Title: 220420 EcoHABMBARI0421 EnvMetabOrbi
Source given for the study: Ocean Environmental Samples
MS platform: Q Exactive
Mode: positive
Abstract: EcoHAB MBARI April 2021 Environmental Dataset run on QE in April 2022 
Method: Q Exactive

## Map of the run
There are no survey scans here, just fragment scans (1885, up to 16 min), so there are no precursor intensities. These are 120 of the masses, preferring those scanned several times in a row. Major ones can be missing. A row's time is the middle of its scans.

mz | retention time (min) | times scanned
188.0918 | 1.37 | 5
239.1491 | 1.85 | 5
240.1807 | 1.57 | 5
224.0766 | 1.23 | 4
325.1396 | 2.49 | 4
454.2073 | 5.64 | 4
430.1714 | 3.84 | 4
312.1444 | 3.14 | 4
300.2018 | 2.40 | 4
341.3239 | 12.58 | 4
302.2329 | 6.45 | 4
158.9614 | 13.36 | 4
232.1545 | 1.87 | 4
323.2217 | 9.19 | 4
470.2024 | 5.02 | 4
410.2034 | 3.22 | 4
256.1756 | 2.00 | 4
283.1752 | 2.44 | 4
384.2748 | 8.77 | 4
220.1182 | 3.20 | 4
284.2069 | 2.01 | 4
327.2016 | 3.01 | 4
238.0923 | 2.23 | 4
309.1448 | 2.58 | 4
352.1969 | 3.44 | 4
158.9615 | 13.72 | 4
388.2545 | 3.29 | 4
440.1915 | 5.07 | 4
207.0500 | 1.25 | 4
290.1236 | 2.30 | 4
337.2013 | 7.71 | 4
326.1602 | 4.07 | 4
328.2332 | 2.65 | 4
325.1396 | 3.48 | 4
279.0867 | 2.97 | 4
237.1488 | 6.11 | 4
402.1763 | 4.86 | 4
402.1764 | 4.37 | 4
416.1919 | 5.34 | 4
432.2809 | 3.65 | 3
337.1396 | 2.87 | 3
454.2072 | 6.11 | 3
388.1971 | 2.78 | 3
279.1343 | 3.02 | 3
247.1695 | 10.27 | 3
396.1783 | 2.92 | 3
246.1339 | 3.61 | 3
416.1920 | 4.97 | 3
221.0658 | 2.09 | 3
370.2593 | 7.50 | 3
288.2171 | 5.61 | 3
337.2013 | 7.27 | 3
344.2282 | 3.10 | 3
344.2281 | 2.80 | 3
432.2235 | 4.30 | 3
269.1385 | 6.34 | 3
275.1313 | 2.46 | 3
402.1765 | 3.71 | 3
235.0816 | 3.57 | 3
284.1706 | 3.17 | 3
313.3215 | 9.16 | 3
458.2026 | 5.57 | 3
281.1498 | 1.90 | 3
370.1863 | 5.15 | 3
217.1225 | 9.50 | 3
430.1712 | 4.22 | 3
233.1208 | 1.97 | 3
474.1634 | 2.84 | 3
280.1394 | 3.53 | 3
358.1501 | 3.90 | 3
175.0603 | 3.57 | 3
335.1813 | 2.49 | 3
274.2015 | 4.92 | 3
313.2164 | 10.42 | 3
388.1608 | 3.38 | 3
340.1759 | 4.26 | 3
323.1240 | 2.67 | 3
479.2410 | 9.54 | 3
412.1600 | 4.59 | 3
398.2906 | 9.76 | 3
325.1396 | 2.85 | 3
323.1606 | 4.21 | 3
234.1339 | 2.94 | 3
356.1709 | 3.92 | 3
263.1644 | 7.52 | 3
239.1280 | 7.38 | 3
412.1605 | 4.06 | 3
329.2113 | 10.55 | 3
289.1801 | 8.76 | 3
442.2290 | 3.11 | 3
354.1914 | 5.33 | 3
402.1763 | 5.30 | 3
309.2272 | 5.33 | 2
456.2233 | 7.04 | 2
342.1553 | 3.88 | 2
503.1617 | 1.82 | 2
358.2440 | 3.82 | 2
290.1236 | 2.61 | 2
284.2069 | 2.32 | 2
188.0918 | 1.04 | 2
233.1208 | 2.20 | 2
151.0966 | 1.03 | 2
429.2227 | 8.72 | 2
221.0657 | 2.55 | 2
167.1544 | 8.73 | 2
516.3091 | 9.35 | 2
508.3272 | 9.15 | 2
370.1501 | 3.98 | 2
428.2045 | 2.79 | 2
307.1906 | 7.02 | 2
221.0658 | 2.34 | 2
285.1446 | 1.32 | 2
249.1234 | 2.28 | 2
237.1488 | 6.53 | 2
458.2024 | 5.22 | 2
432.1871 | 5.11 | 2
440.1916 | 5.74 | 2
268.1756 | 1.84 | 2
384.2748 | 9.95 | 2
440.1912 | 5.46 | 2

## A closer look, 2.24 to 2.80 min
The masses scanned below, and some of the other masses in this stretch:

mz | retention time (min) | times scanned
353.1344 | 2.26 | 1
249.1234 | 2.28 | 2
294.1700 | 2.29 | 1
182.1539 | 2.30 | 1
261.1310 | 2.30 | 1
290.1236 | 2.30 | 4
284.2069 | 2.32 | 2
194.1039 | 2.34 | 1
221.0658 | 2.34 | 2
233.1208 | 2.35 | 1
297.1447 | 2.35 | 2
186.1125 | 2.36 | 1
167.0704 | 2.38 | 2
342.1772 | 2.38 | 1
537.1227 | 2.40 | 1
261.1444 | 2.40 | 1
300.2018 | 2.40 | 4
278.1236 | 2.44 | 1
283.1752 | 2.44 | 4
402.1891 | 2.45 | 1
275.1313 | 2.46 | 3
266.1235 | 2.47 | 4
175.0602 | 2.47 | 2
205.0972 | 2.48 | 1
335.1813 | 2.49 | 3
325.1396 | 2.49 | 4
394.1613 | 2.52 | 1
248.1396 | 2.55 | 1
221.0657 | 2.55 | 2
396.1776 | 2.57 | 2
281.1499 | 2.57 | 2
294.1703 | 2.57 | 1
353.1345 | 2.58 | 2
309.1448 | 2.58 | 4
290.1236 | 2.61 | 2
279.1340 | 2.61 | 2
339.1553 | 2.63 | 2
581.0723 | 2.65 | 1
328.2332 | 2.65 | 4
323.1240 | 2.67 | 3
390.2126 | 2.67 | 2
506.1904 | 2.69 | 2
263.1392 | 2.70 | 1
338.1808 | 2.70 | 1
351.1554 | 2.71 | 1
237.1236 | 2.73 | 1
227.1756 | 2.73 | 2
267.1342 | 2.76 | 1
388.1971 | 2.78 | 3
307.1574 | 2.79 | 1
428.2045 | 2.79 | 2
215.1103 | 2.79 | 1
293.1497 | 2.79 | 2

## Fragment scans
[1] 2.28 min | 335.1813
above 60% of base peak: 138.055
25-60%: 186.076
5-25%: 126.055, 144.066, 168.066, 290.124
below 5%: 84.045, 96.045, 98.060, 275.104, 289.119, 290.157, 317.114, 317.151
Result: Tentative composition C14H27N2O7+.
Fragment ions: 290.124 = C12H20NO7+ (loss of C2H7N); 186.076 = C8H12NO4+; 168.066 = C8H10NO3+; 144.066 = C6H10NO3+; 138.055 = C7H8NO2+; 126.055 = C6H8NO2+; 98.060 = C5H8NO+

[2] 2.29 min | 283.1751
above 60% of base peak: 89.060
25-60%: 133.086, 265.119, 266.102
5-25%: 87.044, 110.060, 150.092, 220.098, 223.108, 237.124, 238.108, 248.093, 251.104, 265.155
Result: Small ions: 150.092 C9H12NO+, 133.086 C6H13O3+, 110.060 C6H8NO+, 89.060 C4H9O2+.

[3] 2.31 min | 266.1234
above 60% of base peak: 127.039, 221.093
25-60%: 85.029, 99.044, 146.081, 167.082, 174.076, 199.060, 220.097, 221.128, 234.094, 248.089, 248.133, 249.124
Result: Tentative composition C10H20NO7+.
Fragment ions: 199.060 = C9H11O5+; 174.076 = C7H12NO4+ (loss of C3H8O3); 146.081 = C6H12NO3+; 127.039 = C6H7O3+; 99.044 = C5H7O2+; 85.029 = C4H5O2+

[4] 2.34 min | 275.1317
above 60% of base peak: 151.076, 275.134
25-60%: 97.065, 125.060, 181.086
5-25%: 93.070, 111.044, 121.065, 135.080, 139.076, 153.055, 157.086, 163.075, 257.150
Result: Candidate ion formulas, none certain: C13H23O4S+, score 0.55. The first would be C13H22O4S as [M+H]+. If C13H23O4S+: fragments: 181.086 C10H13O3+, 163.075 C10H11O2+, 157.086 C8H13O3+, 153.055 C8H9O3+, 151.076 C9H11O2+, 139.076 C8H11O2+, 135.080 C9H11O+, 125.060 C7H9O2+, 121.065 C8H9O+, 111.044 C6H7O2+, 97.065 C6H9O+, 93.070 C7H9+.

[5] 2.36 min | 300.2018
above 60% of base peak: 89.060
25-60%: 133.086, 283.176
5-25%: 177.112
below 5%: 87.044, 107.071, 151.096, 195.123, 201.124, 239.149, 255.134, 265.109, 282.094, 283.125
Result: C12H26O7, seen as [M+NH4]+; assigned to Hexaethylene glycol, OCCOCCOCCOCCOCCOCCO.
Ranked candidates for C12H26O7 [M+NH4]+: Hexaethylene glycol, OCCOCCOCCOCCOCCOCCO 95%; other 5%
Fragment ions: 283.176 = C12H27O7+ (loss of NH3); 133.086 = C6H13O3+ from *CCOCCOCCO; 89.060 = C4H9O2+ from *CCOCCO

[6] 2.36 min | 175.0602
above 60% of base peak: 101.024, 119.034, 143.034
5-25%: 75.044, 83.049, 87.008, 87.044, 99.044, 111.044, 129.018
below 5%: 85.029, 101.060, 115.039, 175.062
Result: Ion formula C7H11O5+; adduct and structure open. May be an in-source fragment.
Fragment ions: 175.062 = C7H11O5+ (precursor); 143.034 = C6H7O4+ (loss of CH4O); 129.018 = C5H5O4+ (loss of C2H6O); 119.034 = C4H7O4+ (loss of C3H4O); 115.039 = C5H7O3+ (loss of C2H4O2); 111.044 = C6H7O2+ (loss of CH2O2 + H2O); 101.024 = C4H5O3+ (loss of C3H6O2); 99.044 = C5H7O2+ (loss of C2H4O3); 87.044 = C4H7O2+ (loss of C3H4O3); 87.008 = C3H3O3+ (loss of C4H8O2); 85.029 = C4H5O2+ (loss of C3H6O3); 83.049 = C5H7O+ (loss of C2H4O4); 75.044 = C3H7O2+

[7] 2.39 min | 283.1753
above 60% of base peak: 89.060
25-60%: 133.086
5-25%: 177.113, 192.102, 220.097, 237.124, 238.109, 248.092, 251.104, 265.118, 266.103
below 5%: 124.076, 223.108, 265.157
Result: Appears at about the same time as scan 5, and the two masses fit one molecule, C12H26O7, as [M+NH4]+ there and [M+H]+ here. Going by this scan only: Small ions: 133.086 C6H13O3+, 89.060 C4H9O2+. Candidate ion formulas, none certain: C12H27O7+, score 0.12. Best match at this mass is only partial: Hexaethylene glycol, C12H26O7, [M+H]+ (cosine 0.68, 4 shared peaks).

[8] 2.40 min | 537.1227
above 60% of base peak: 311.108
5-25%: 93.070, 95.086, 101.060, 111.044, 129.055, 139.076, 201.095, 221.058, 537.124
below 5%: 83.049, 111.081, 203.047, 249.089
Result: Small ions: 139.076 C8H11O2+, 129.055 C6H9O3+, 111.044 C6H7O2+, 101.060 C5H9O2+, 95.086 C7H11+, 93.070 C7H9+.

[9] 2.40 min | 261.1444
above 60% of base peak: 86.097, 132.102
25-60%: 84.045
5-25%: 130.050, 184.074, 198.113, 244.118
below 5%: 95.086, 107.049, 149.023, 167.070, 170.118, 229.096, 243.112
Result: [M+H]+, C11H20N2O5, CC(C)CC(NC(=O)CCC(N)C(=O)O)C(=O)O, gamma-Glutamylleucine [level 2] A positional isomer or stereoisomer could give the same spectrum.
Fragment ions: 244.118 = C11H18NO5+ (loss of NH3); 198.113 = C10H16NO3+ (loss of CH5NO2); 170.118 = C9H16NO2+ (loss of C2H5NO3); 132.102 = C6H14NO2+; 130.050 = C5H8NO3+; 86.097 = C5H12N+; 84.045 = C4H6NO+

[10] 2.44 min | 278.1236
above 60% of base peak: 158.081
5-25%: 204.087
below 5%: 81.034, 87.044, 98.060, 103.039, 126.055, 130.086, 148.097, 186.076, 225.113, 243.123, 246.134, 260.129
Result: Ion C11H20NO7+, likely [M+H]+ of C11H19NO7; structure open. Likely class: Carboxylic acids and derivatives.
Fragment ions: 204.087 = C8H14NO5+ (loss of C3H6O2); 158.081 = C7H12NO3+

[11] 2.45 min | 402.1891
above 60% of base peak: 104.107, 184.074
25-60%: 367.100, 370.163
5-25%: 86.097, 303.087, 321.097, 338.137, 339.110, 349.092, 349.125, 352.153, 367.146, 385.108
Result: Ion C15H33NO9P+, likely [M+H]+ of C15H32NO9P; structure open.
Fragment ions: 370.163 = C14H29NO8P+ (loss of CH4O); 352.153 = C14H27NO7P+; 338.137 = C13H25NO7P+; 184.074 = C5H15NO4P+; 104.107 = C5H14NO+; 86.097 = C5H12N+

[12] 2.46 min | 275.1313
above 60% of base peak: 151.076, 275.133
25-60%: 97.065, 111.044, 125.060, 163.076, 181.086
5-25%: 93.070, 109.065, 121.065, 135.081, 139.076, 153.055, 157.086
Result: Candidate ion formulas, none certain: C13H23O4S+, score 0.85. The first would be C13H22O4S as [M+H]+. If C13H23O4S+: fragments: 181.086 C10H13O3+, 163.076 C10H11O2+, 157.086 C8H13O3+, 153.055 C8H9O3+, 151.076 C9H11O2+, 139.076 C8H11O2+, 135.081 C9H11O+, 125.060 C7H9O2+, 121.065 C8H9O+, 111.044 C6H7O2+, 109.065 C7H9O+, 97.065 C6H9O+, 93.070 C7H9+.

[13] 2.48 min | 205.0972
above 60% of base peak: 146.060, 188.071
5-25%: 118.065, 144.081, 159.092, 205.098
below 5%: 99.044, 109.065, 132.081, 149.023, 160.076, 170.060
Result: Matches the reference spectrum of Tryptophan. Formula C11H12N2O2, ion [M+H]+, structure NC(Cc1c[nH]c2ccccc12)C(=O)O. Alternative with the same formula: O=C(O)CNCc1c[nH]c2ccccc12.
Fragment ions: 205.098 = C11H13N2O2+ (precursor); 188.071 = C11H10NO2+ (loss of NH3); 170.060 = C11H8NO+ (loss of H2O + NH3); 160.076 = C10H10NO+ (loss of CH3NO); 159.092 = C10H11N2+ (loss of CH2O2); 146.060 = C9H8NO+ (loss of C2H5NO); 144.081 = C10H10N+ (loss of CH3NO2); 132.081 = C9H10N+ (loss of C2H3NO2); 118.065 = C8H8N+ (loss of C3H5NO2)

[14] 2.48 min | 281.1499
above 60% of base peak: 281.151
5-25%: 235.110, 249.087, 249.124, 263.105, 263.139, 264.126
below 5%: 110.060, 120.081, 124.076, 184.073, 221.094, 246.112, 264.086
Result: Ion formula C14H21N2O4+; adduct and structure open.
Fragment ions: 281.151 = C14H21N2O4+ (precursor); 263.139 = C14H19N2O3+ (loss of H2O); 249.124 = C13H17N2O3+ (loss of CH4O); 246.112 = C14H16NO3+ (loss of H2O + NH3); 124.076 = C7H10NO+; 120.081 = C8H10N+; 110.060 = C6H8NO+

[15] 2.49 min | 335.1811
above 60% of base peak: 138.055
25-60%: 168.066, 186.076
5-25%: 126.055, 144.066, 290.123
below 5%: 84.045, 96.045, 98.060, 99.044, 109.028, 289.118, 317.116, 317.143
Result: Tentative composition C14H27N2O7+.
Fragment ions: 290.123 = C12H20NO7+ (loss of C2H7N); 186.076 = C8H12NO4+; 168.066 = C8H10NO3+; 144.066 = C6H10NO3+; 138.055 = C7H8NO2+; 126.055 = C6H8NO2+; 98.060 = C5H8NO+

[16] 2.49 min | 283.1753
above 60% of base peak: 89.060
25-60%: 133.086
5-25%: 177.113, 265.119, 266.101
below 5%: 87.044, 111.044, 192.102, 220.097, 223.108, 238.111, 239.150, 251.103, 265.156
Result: Comes out with scan 5, and the two masses fit one molecule, C12H26O7, as [M+NH4]+ there and [M+H]+ here. Likely Hexaethylene glycol, OCCOCCOCCOCCOCCOCCO (C12H26O7, [M+H]+).
Ranked candidates for C12H26O7 [M+H]+: Hexaethylene glycol, OCCOCCOCCOCCOCCOCCO 82%; other 18%
Fragment ions: 177.113 = C8H17O4+ from *CCOCCOCCOCCO; 133.086 = C6H13O3+ from *CCOCCOCCO; 89.060 = C4H9O2+ from *CCOCCO

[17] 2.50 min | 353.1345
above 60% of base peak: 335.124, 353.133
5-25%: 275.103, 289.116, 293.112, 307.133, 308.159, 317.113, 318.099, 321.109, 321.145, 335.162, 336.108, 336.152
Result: Tentative composition C16H21N2O7+.
Fragment ions: 353.133 = C16H21N2O7+ (precursor); 336.108 = C16H18NO7+ (loss of NH3); 335.124 = C16H19N2O6+ (loss of H2O); 321.109 = C15H17N2O6+ (loss of CH4O); 317.113 = C16H17N2O5+ (loss of 2 H2O); 289.116 = C12H19NO7+•; 275.103 = C14H15N2O4+ (loss of C2H6O3)

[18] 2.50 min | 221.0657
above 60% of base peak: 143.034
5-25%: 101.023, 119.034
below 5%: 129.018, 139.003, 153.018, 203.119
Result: Likely dimethyl citrate, COC(=O)CC(O)(CC(=O)O)C(=O)OC or a close isomer (C8H12O7, [M+H]+).
Ranked candidates for C8H12O7 [M+H]+: dimethyl citrate, COC(=O)CC(O)(CC(=O)O)C(=O)OC 31%; Citronensauredimethylester, COC(=O)CC(O)(CC(=O)OC)C(=O)O 25%; 3-methoxy-3-methoxycarbonylpentanedioic acid, COC(=O)C(CC(=O)O)(CC(=O)O)OC 5%; other 39%
Fragment ions: 143.034 = C6H7O4+ (loss of C2H6O3); 129.018 = C5H5O4+ (loss of C3H8O3); 119.034 = C4H7O4+; 101.023 = C4H5O3+

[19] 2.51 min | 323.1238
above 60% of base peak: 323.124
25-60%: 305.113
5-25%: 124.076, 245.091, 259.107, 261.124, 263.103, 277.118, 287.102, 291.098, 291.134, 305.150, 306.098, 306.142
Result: Tentative composition C15H19N2O6+.
Fragment ions: 323.124 = C15H19N2O6+ (precursor); 306.098 = C15H16NO6+ (loss of NH3); 305.113 = C15H17N2O5+ (loss of H2O); 291.098 = C14H15N2O5+ (loss of CH4O); 287.102 = C15H15N2O4+ (loss of 2 H2O); 277.118 = C14H17N2O4+ (loss of CH2O2); 263.103 = C13H15N2O4+ (loss of C2H4O2); 261.124 = C14H17N2O3+ (loss of CH2O3); 259.107 = C14H15N2O3+ (loss of CH2O2 + H2O); 124.076 = C7H10NO+

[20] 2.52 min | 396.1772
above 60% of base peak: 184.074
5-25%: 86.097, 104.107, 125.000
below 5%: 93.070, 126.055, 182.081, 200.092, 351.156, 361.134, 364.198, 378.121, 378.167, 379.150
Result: Tentatively the lipid LPC 8:2;O (C16H30NO8P, [M+H]+).
Fragment ions: 184.074 = C5H15NO4P+; 125.000 = C2H6O4P+; 104.107 = C5H14NO+; 86.097 = C5H12N+

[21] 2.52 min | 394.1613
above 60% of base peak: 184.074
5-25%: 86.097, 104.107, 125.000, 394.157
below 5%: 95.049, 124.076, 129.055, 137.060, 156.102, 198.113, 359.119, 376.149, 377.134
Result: Level 4: C18H23N3O7 | [M+H]+.
Fragment ions: 394.157 = C18H24N3O7+ (precursor); 104.107 = C5H14NO+; 86.097 = C5H12N+

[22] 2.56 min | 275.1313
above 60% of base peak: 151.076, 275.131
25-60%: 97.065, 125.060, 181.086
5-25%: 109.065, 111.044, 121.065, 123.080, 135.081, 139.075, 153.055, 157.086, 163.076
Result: Candidate ion formulas, none certain: C13H23O4S+, score 0.89. The first would be C13H22O4S as [M+H]+. If C13H23O4S+: peaks explained: 181.086 C10H13O3+, 163.076 C10H11O2+, 157.086 C8H13O3+, 153.055 C8H9O3+, 151.076 C9H11O2+, 139.075 C8H11O2+, 135.081 C9H11O+, 125.060 C7H9O2+, 123.080 C8H11O+, 121.065 C8H9O+, 111.044 C6H7O2+, 109.065 C7H9O+, 97.065 C6H9O+.

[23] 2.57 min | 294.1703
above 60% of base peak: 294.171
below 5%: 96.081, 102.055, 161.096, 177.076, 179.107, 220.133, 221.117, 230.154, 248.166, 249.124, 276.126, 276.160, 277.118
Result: Tentative composition C16H24NO4+. This scan alone may not settle the call.
Fragment ions: 294.171 = C16H24NO4+ (precursor); 276.160 = C16H22NO3+ (loss of H2O); 230.154 = C15H20NO+ (loss of CH2O2 + H2O); 221.117 = C13H17O3+ (loss of C3H7NO); 220.133 = C13H18NO2+ (loss of C3H6O2); 179.107 = C11H15O2+; 161.096 = C11H13O+; 102.055 = C4H8NO2+; 96.081 = C6H10N+

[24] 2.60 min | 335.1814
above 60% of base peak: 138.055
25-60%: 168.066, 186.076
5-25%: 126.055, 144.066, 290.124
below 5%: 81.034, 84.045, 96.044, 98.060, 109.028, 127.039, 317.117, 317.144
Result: Tentative composition C14H27N2O7+.
Fragment ions: 290.124 = C12H20NO7+ (loss of C2H7N); 186.076 = C8H12NO4+; 168.066 = C8H10NO3+; 144.066 = C6H10NO3+; 138.055 = C7H8NO2+; 126.055 = C6H8NO2+; 98.060 = C5H8NO+

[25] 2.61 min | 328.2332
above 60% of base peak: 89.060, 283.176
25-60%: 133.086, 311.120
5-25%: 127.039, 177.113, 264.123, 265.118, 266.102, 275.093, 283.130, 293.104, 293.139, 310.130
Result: Ion C14H34NO7+, likely [M+NH4]+ of C14H30O7; structure open.
Fragment ions: 283.176 = C12H27O7+ (loss of C2H7N); 177.113 = C8H17O4+; 133.086 = C6H13O3+; 127.039 = C6H7O3+; 89.060 = C4H9O2+

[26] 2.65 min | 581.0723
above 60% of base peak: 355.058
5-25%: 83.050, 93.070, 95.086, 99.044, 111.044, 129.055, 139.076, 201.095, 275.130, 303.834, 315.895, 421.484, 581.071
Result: Small ions: 139.076 C8H11O2+, 129.055 C6H9O3+, 111.044 C6H7O2+, 99.044 C5H7O2+, 95.086 C7H11+, 93.070 C7H9+, 83.050 C5H7O+.

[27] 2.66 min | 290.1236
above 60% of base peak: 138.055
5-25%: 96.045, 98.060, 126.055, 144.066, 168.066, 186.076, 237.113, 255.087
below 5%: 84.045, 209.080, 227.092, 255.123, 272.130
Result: Ion formula C12H20NO7+; adduct and structure open.
Fragment ions: 255.087 = C12H15O6+ (loss of H2O + NH3); 227.092 = C11H15O5+ (loss of CH5NO2); 209.080 = C11H13O4+; 186.076 = C8H12NO4+; 168.066 = C8H10NO3+; 144.066 = C6H10NO3+; 138.055 = C7H8NO2+; 126.055 = C6H8NO2+; 98.060 = C5H8NO+; 96.045 = C5H6NO+; 84.045 = C4H6NO+

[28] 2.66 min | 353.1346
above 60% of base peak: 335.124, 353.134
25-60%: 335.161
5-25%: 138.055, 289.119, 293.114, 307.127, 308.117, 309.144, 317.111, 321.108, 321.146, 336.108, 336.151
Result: Ion formula C16H21N2O7+; adduct and structure open.
Fragment ions: 353.134 = C16H21N2O7+ (precursor); 336.108 = C16H18NO7+ (loss of NH3); 335.124 = C16H19N2O6+ (loss of H2O); 321.108 = C15H17N2O6+ (loss of CH4O); 309.144 = C15H21N2O5+ (loss of CO2); 293.114 = C14H17N2O5+ (loss of C2H4O2); 289.119 = C15H17N2O4+ (loss of CH2O2 + H2O); 138.055 = C7H8NO2+

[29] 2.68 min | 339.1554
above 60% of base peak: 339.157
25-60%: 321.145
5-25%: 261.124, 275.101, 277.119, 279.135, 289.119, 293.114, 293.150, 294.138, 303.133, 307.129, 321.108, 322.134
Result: Ion formula C16H23N2O6+; adduct and structure open.
Ranked candidates for C16H22N2O6 [M+H]+: Pyriferine b, C=C1CCC(OC)C(=O)C1=C(O)C1(C)NC(=O)CCC(N)C(=O)O1 13%; other 87%
Fragment ions: 339.157 = C16H23N2O6+ (precursor); 321.145 = C16H21N2O5+ (loss of H2O); 307.129 = C15H19N2O5+ (loss of CH4O); 293.150 = C15H21N2O4+ (loss of CH2O2); 293.114 = C14H17N2O5+ (loss of C2H6O); 289.119 = C15H17N2O4+; 279.135 = C14H19N2O4+ (loss of C2H4O2); 277.119 = C14H17N2O4+ (loss of C2H6O2); 261.124 = C14H17N2O3+ (loss of C2H6O3)

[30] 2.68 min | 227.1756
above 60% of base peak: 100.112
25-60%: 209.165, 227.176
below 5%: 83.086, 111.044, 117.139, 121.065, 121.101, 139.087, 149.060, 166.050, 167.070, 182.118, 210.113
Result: Ion formula C12H23N2O2+; adduct and structure open.
Fragment ions: 227.176 = C12H23N2O2+ (precursor); 209.165 = C12H21N2O+ (loss of H2O); 100.112 = C6H14N+; 83.086 = C6H11+

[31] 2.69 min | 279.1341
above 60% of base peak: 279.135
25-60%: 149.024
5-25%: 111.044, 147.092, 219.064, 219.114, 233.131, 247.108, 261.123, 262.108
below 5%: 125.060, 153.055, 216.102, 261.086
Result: Ion formula C14H19N2O4+; adduct and structure open.
Fragment ions: 279.135 = C14H19N2O4+ (precursor); 262.108 = C14H16NO4+ (loss of NH3); 261.123 = C14H17N2O3+ (loss of H2O); 247.108 = C13H15N2O3+ (loss of CH4O); 216.102 = C13H14NO2+ (loss of CH5NO2); 153.055 = C8H9O3+; 149.024 = C8H5O3+; 147.092 = C9H11N2+; 125.060 = C7H9O2+; 111.044 = C6H7O2+

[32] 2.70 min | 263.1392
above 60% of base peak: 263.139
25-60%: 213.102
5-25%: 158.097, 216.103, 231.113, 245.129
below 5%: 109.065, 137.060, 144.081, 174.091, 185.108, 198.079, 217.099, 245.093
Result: Ion formula C14H19N2O3+; adduct and structure open. May be an in-source fragment.
Fragment ions: 263.139 = C14H19N2O3+ (precursor); 245.129 = C14H17N2O2+ (loss of H2O); 231.113 = C13H15N2O2+ (loss of CH4O); 216.103 = C13H14NO2+ (loss of CH5NO); 213.102 = C13H13N2O+; 185.108 = C12H13N2+ (loss of C2H6O3); 174.091 = C11H12NO+ (loss of C3H7NO2); 158.097 = C11H12N+; 144.081 = C10H10N+; 137.060 = C8H9O2+; 109.065 = C7H9O+

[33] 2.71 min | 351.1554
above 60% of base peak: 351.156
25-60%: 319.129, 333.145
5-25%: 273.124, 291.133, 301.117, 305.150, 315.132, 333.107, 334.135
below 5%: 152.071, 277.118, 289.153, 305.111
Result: Ion formula C17H23N2O6+; adduct and structure open.
Fragment ions: 351.156 = C17H23N2O6+ (precursor); 333.145 = C17H21N2O5+ (loss of H2O); 319.129 = C16H19N2O5+ (loss of CH4O); 305.150 = C16H21N2O4+ (loss of CH2O2); 277.118 = C14H17N2O4+ (loss of C3H6O2); 273.124 = C15H17N2O3+ (loss of C2H6O3); 152.071 = C8H10NO2+

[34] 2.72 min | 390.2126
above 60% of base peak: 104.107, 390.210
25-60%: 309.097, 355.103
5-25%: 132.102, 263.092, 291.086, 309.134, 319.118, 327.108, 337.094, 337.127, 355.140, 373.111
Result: Small ions: 132.102 C6H14NO2+, 104.107 C5H14NO+. Candidate ion formulas, none certain: C18H32NO8+, score 0.12.

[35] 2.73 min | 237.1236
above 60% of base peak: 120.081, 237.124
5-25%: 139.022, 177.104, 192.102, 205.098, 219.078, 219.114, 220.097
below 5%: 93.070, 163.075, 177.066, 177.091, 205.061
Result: Ion C12H17N2O3+, likely [M+H]+ of C12H16N2O3; structure open.
Fragment ions: 237.124 = C12H17N2O3+ (precursor); 220.097 = C12H14NO3+ (loss of NH3); 219.114 = C12H15N2O2+ (loss of H2O); 205.098 = C11H13N2O2+ (loss of CH4O); 192.102 = C11H14NO2+ (loss of CH3NO); 177.091 = C11H13O2+ (loss of CH4N2O); 120.081 = C8H10N+

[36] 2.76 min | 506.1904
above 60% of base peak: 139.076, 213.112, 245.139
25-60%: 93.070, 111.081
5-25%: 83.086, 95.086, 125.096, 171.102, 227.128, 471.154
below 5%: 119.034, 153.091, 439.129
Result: Mass differences fit H2O + NH3 to 471.154. Small ions: 171.102 C9H15O3+, 139.076 C8H11O2+, 125.096 C8H13O+, 111.081 C7H11O+, 95.086 C7H11+, 93.070 C7H9+, 83.086 C6H11+. Candidate ion formulas, none certain: C18H36NO13S+, score 0.17.

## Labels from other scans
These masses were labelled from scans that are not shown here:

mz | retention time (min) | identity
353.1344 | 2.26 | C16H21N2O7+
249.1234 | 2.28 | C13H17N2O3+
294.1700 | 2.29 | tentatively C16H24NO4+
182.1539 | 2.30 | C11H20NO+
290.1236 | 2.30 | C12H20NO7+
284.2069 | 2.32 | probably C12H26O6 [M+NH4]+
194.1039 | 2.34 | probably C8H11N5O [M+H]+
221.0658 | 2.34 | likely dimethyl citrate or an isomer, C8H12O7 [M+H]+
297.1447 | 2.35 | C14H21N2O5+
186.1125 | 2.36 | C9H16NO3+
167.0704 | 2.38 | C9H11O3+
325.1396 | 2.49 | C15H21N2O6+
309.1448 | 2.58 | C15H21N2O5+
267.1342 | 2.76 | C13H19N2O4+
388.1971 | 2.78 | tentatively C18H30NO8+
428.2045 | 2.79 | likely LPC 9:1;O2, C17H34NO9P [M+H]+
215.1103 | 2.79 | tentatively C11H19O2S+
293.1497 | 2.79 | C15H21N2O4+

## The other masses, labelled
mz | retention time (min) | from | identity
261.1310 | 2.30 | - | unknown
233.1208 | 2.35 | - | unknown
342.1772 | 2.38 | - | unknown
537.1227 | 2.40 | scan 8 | unknown
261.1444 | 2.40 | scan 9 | putatively gamma-Glutamylleucine or an isomer, C11H20N2O5 [M+H]+
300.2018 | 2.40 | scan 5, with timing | probably [M+NH4]+ of the molecule that gives 283.1752 (likely Hexaethylene glycol), usually a lab contaminant
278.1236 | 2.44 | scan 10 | probably C11H19NO7 [M+H]+
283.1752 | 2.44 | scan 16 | likely Hexaethylene glycol, C12H26O7 [M+H]+, usually a lab contaminant
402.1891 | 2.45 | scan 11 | probably C15H32NO9P [M+H]+
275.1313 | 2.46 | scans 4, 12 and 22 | unknown
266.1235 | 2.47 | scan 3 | tentatively C10H20NO7+
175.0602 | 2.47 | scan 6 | C7H11O5+
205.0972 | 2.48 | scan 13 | putatively Tryptophan or an isomer, C11H12N2O2 [M+H]+
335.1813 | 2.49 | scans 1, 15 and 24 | tentatively C14H27N2O7+
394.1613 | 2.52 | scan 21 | probably C18H23N3O7 [M+H]+
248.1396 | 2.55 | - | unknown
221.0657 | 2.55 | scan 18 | likely dimethyl citrate or an isomer, C8H12O7 [M+H]+
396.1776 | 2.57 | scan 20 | tentatively LPC 8:2;O, C16H30NO8P [M+H]+
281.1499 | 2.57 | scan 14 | C14H21N2O4+
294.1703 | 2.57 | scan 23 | tentatively C16H24NO4+
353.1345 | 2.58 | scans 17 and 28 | tentatively C16H21N2O7+
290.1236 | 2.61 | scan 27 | C12H20NO7+
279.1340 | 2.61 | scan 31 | C14H19N2O4+
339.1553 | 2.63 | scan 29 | C16H23N2O6+
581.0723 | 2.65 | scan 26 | unknown
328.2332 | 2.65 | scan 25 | probably C14H30O7 [M+NH4]+
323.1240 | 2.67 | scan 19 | tentatively C15H19N2O6+
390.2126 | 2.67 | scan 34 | unknown
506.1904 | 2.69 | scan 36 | unknown
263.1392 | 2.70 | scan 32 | C14H19N2O3+
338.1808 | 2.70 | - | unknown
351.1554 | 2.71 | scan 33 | C17H23N2O6+
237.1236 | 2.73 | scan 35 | probably C12H16N2O3 [M+H]+
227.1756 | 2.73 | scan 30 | C12H23N2O2+
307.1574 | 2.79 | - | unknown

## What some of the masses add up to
- At 2.44 min, 2 masses probably come from one molecule, likely Hexaethylene glycol (C12H26O7), usually a lab contaminant: 283.1752 [M+H]+ and 300.2018 [M+NH4]+.